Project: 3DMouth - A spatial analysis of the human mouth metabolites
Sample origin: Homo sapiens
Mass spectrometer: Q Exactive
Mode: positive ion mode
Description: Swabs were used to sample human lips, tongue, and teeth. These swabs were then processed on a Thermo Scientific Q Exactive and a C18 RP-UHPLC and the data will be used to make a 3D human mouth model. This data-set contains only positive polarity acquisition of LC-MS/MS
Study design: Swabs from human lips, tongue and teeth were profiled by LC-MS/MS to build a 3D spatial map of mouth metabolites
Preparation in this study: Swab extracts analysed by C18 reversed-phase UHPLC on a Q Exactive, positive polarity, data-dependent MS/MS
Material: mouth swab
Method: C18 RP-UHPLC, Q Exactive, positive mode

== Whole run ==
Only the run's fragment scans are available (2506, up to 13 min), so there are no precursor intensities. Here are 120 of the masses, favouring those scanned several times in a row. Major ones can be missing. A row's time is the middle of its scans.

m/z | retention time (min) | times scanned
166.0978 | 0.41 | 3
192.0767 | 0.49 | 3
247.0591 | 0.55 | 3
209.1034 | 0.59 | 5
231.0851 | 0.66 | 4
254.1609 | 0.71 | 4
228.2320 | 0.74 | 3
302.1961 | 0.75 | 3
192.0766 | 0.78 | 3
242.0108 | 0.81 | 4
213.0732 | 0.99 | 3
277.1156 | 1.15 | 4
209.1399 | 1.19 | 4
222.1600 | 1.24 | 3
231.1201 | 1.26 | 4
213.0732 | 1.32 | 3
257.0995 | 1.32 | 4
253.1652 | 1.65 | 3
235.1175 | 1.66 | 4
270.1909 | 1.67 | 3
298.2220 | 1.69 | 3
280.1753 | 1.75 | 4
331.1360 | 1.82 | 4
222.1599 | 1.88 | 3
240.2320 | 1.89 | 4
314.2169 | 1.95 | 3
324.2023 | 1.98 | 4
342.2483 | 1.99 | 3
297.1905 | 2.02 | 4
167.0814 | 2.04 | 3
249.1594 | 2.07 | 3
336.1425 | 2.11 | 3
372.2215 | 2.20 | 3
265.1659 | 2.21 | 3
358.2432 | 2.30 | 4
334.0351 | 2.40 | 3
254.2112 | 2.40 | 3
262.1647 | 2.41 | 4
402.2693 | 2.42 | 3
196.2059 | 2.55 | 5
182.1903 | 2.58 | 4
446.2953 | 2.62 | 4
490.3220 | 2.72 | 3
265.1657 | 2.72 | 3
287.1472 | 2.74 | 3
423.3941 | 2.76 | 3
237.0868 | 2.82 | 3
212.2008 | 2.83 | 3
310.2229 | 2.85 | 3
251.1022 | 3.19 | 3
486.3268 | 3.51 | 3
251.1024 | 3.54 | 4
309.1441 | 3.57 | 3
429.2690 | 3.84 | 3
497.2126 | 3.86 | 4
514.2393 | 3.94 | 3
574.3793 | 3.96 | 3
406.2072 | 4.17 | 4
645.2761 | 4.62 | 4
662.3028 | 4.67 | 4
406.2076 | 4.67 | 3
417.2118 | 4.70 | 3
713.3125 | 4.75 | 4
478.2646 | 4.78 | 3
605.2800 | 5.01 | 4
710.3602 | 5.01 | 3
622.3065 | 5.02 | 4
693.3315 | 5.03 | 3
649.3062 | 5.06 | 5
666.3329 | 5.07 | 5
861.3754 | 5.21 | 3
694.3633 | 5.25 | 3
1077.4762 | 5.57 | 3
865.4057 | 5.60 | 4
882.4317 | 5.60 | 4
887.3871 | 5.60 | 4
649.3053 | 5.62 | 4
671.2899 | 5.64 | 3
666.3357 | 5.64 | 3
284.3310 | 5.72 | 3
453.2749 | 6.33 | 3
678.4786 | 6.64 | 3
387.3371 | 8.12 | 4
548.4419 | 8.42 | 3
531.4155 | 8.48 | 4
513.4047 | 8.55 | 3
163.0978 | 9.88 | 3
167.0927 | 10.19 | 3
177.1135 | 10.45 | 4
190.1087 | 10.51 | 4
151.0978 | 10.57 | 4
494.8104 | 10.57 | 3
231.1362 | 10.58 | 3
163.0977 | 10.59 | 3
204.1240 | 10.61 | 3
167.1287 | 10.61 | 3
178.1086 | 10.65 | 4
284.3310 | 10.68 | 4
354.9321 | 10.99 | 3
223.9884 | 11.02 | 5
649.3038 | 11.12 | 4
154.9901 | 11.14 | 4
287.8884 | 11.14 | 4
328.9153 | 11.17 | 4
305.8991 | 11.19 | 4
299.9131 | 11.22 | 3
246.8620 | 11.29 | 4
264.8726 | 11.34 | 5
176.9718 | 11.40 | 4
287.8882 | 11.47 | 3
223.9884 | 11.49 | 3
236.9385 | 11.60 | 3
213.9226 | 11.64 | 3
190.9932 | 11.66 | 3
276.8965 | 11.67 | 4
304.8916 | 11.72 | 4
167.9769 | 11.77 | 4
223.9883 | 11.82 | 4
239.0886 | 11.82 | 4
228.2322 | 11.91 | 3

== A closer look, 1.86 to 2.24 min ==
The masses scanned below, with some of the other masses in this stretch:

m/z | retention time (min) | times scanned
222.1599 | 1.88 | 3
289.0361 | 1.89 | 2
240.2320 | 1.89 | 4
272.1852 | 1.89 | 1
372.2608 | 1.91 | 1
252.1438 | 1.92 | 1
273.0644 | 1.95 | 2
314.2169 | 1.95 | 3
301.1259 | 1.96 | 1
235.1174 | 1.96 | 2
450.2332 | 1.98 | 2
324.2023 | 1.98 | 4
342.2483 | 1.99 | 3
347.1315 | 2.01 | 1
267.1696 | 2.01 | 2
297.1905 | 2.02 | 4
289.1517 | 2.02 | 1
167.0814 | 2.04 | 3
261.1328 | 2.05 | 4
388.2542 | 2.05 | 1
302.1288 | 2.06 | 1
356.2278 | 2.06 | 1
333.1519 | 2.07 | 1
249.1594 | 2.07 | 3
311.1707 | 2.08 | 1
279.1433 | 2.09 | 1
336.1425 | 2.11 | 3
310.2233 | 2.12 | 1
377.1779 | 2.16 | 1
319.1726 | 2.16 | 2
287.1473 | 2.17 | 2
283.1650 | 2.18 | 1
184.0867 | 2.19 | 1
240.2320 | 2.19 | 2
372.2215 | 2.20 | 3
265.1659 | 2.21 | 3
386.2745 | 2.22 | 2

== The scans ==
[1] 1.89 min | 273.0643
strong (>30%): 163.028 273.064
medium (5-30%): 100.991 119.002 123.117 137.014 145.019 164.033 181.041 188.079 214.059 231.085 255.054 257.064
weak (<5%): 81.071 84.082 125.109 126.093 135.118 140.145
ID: Ranked ion formulas (unconfirmed): C9H13N4O4S+ 0.12. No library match.

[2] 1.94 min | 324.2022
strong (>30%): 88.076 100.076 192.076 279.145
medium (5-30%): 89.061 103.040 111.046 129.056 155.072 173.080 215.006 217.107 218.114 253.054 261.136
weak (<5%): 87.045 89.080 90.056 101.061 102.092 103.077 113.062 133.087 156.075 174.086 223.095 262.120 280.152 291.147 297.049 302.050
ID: Mass differences fit C2H7N to 279.145. Composition C14H30NO7+; not identified further. A better scan would help confirm this. (p = 0.90)

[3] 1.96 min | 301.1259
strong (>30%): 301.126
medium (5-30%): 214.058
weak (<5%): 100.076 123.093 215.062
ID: C13H18N4NaO3+; most likely C13H18N4O3 as [M+Na]+. No structure assigned. Another ion of the same compound would help confirm this. (p = 0.80)

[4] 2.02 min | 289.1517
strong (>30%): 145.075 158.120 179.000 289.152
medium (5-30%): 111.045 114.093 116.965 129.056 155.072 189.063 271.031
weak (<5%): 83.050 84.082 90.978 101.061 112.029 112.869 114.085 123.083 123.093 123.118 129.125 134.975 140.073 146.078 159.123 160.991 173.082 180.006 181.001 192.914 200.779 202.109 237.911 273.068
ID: Tentative composition C14H22N2NaO3+. Another ion of the same compound would help confirm this. (p = 0.84)

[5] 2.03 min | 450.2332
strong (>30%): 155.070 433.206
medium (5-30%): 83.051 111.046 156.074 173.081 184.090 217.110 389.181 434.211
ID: Mass differences fit NH3 to 433.206. [M+NH4]+ of C20H32O10, probably 1,4,7,14,17,20-hexaoxacyclohexacosane-8,13,21,26-tetrone, O=C1CCCCC(=O)OCCOCCOC(=O)CCCCC(=O)OCCOCCO1. (p = 0.74). Class: Carboxylic acids and derivatives.
Candidates for C20H32O10 [M+NH4]+, with the chance of each: 1,4,7,14,17,20-hexaoxacyclohexacosane-8,13,21,26-tetrone, O=C1CCCCC(=O)OCCOCCOC(=O)CCCCC(=O)OCCOCCO1, p=0.74 | none of these, p=0.26

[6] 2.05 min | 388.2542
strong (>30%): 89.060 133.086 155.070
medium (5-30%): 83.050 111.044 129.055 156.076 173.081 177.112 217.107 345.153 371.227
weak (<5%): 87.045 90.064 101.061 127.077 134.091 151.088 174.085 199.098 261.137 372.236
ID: Mass differences fit NH3 to 371.227. [M+NH4]+ of C16H34O9; best candidate, uncertain: Octaethylene glycol, OCCOCCOCCOCCOCCOCCOCCOCCO. (p = 0.54). Class: Organooxygen compounds.
Candidates for C16H34O9 [M+NH4]+, with the chance of each: Octaethylene glycol, OCCOCCOCCOCCOCCOCCOCCOCCO, p=0.54 | none of these, p=0.46

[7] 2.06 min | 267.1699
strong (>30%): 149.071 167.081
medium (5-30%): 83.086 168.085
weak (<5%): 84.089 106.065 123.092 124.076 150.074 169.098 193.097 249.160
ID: Tentative composition C14H23N2O3+. (p = 0.86)

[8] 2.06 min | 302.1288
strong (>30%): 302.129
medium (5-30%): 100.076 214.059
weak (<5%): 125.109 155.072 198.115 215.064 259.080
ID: Low-mass fragments fit 125.109 C7H13N2+. Ranked ion formulas (unconfirmed): C16H20N3OS+ 0.13. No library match.

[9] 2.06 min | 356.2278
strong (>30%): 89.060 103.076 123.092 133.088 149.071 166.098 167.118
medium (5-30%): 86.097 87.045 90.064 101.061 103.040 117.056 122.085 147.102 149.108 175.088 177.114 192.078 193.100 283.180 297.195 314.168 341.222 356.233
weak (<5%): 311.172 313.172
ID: Low-mass fragments fit 89.060 C4H9O2+, 87.045 C4H7O2+, 86.097 C5H12N+. Often a marker: 89.060 (polyethylene glycol unit); isomers are possible. No confident formula. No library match.

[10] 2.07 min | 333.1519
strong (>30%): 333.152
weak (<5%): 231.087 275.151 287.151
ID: C13H26NaO8+; most likely C13H26O8 as [M+Na]+. No structure assigned. A better scan would help confirm this. (p = 0.74)

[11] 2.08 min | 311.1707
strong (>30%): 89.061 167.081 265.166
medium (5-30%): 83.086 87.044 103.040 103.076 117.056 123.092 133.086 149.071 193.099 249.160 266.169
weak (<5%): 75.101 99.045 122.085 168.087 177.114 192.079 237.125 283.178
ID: Elutes with scan 10, and together they fit one molecule, C13H26O8, as [M+Na]+ there and [M+H]+ here. The ion is then C13H27O8+.

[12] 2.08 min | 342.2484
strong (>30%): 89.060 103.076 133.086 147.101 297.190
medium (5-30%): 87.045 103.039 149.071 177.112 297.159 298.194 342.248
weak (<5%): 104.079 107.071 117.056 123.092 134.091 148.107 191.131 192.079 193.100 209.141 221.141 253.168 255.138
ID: Mass differences fit C2H7N to 297.190. C15H36NO7+; most likely C15H32O7 as [M+NH4]+. No structure assigned. A better scan would help confirm this. (p = 0.77)

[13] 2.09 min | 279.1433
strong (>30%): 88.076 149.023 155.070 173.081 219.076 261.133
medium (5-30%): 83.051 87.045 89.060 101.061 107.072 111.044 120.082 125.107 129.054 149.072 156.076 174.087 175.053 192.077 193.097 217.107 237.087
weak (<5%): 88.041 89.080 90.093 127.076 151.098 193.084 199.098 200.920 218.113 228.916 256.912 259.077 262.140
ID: Mass differences fit H2O to 261.133. Tentatively O=C(CCCCC(=O)OCCOCCO)OCCO or a related isomer (C12H22O7, [M+H]+). (p = 0.52). Class: Fatty Acyls.
Candidates for C12H22O7 [M+H]+, with the chance of each: O=C(CCCCC(=O)OCCOCCO)OCCO, p=0.27 | 6-[2-[2-(2-hydroxyethoxy)ethoxy]ethoxy]-6-oxohexanoic acid, O=C(O)CCCCC(=O)OCCOCCOCCO, p=0.03 | none of these, p=0.70

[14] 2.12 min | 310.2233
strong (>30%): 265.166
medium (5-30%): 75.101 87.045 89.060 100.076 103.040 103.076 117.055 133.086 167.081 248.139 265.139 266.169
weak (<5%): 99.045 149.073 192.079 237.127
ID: Mass differences fit C2H7N to 265.166. Low-mass fragments fit 89.060 C4H9O2+, 87.045 C4H7O2+. Often a marker: 89.060 (polyethylene glycol unit); isomers are possible. Ranked ion formulas (unconfirmed): C14H32NO6+ 0.14. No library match.

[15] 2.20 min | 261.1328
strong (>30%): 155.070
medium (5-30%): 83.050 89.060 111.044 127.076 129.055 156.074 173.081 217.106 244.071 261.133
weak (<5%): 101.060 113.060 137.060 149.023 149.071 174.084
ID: Likely magnesium adduct ion: MgC12H19N3O2+. (p = 0.65)

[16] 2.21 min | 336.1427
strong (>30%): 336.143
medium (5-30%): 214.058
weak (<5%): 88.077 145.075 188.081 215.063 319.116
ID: Mass differences fit NH3 to 319.116. Fragment formulas: 319.116 C16H16N4NaO2+, 214.058 C9H9N3NaO2+, 88.077 C4H10NO+. C16H19N5NaO2+; most likely C16H19N5O2 as [M+Na]+. No structure assigned. (p = 0.82)

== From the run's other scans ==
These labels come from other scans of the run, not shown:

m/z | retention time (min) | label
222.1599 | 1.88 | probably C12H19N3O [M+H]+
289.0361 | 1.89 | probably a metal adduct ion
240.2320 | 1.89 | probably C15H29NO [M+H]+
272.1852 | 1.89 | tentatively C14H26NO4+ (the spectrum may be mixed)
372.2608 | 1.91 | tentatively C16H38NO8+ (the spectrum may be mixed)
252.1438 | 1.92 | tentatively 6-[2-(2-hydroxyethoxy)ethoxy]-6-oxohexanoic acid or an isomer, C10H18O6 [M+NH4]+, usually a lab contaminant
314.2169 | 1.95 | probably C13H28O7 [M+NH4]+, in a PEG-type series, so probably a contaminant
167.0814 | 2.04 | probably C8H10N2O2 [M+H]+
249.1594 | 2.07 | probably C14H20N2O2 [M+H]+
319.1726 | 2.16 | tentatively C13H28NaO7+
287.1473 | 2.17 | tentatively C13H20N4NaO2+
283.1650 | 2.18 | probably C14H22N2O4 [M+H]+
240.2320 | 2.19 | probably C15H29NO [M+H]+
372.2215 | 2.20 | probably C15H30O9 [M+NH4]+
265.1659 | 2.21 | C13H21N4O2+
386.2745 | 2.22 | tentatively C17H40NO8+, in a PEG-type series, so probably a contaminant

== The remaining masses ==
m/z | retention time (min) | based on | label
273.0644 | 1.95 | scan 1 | unknown
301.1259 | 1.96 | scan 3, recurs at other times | probably C13H18N4O3 [M+Na]+ (perhaps background, or a peak's tail)
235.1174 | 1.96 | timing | probably [M+H]+ of the molecule that gives 252.1438 (C10H18O6), usually a lab contaminant
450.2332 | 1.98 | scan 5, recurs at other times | likely 1,4,7,14,17,20-hexaoxacyclohexacosane-8,13,21,26-tetrone, C20H32O10 [M+NH4]+, usually a lab contaminant (perhaps background, or a peak's tail)
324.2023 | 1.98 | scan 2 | probably C14H30NO7+
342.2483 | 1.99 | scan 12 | probably C15H32O7 [M+NH4]+, in a PEG-type series, so probably a contaminant
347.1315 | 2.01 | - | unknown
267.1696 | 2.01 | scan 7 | tentatively C14H23N2O3+
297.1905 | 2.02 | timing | probably [M+H]+ of the molecule that gives 314.2169 (C13H28O7), in a PEG-type series, so probably a contaminant
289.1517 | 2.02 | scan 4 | tentatively C14H22N2NaO3+
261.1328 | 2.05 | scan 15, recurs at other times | probably a magnesium adduct ion (perhaps background, or a peak's tail)
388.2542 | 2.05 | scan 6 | tentatively Octaethylene glycol, C16H34O9 [M+NH4]+, usually a lab contaminant
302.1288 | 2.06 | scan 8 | unknown
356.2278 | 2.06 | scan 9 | unknown
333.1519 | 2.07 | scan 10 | probably C13H26O8 [M+Na]+
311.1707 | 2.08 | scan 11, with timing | probably [M+H]+ of the molecule that gives 333.1519 (C13H26O8)
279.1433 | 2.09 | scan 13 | tentatively O=C(CCCCC(=O)OCCOCCO)OCCO or an isomer, C12H22O7 [M+H]+, usually a lab contaminant
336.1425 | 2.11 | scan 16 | probably C16H19N5O2 [M+Na]+
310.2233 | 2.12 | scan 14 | unknown
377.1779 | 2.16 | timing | probably [M+Na]+ of the molecule that gives 372.2215 (C15H30O9)
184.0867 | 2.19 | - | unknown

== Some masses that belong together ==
- At 1.92 min, 2 masses probably come from one molecule, tentatively 6-[2-(2-hydroxyethoxy)ethoxy]-6-oxohexanoic acid or an isomer (C10H18O6), usually a lab contaminant: 252.1438 [M+NH4]+ and 235.1174 [M+H]+.
- At 1.95 min, 2 masses probably come from one molecule, C13H28O7, in a PEG-type series, so probably a contaminant: 314.2169 [M+NH4]+ and 297.1905 [M+H]+.
- At 2.07 min, 2 masses probably come from one molecule, C13H26O8: 333.1519 [M+Na]+ and 311.1707 [M+H]+.
- At 2.20 min, 2 masses probably come from one molecule, C15H30O9: 372.2215 [M+NH4]+ and 377.1779 [M+Na]+.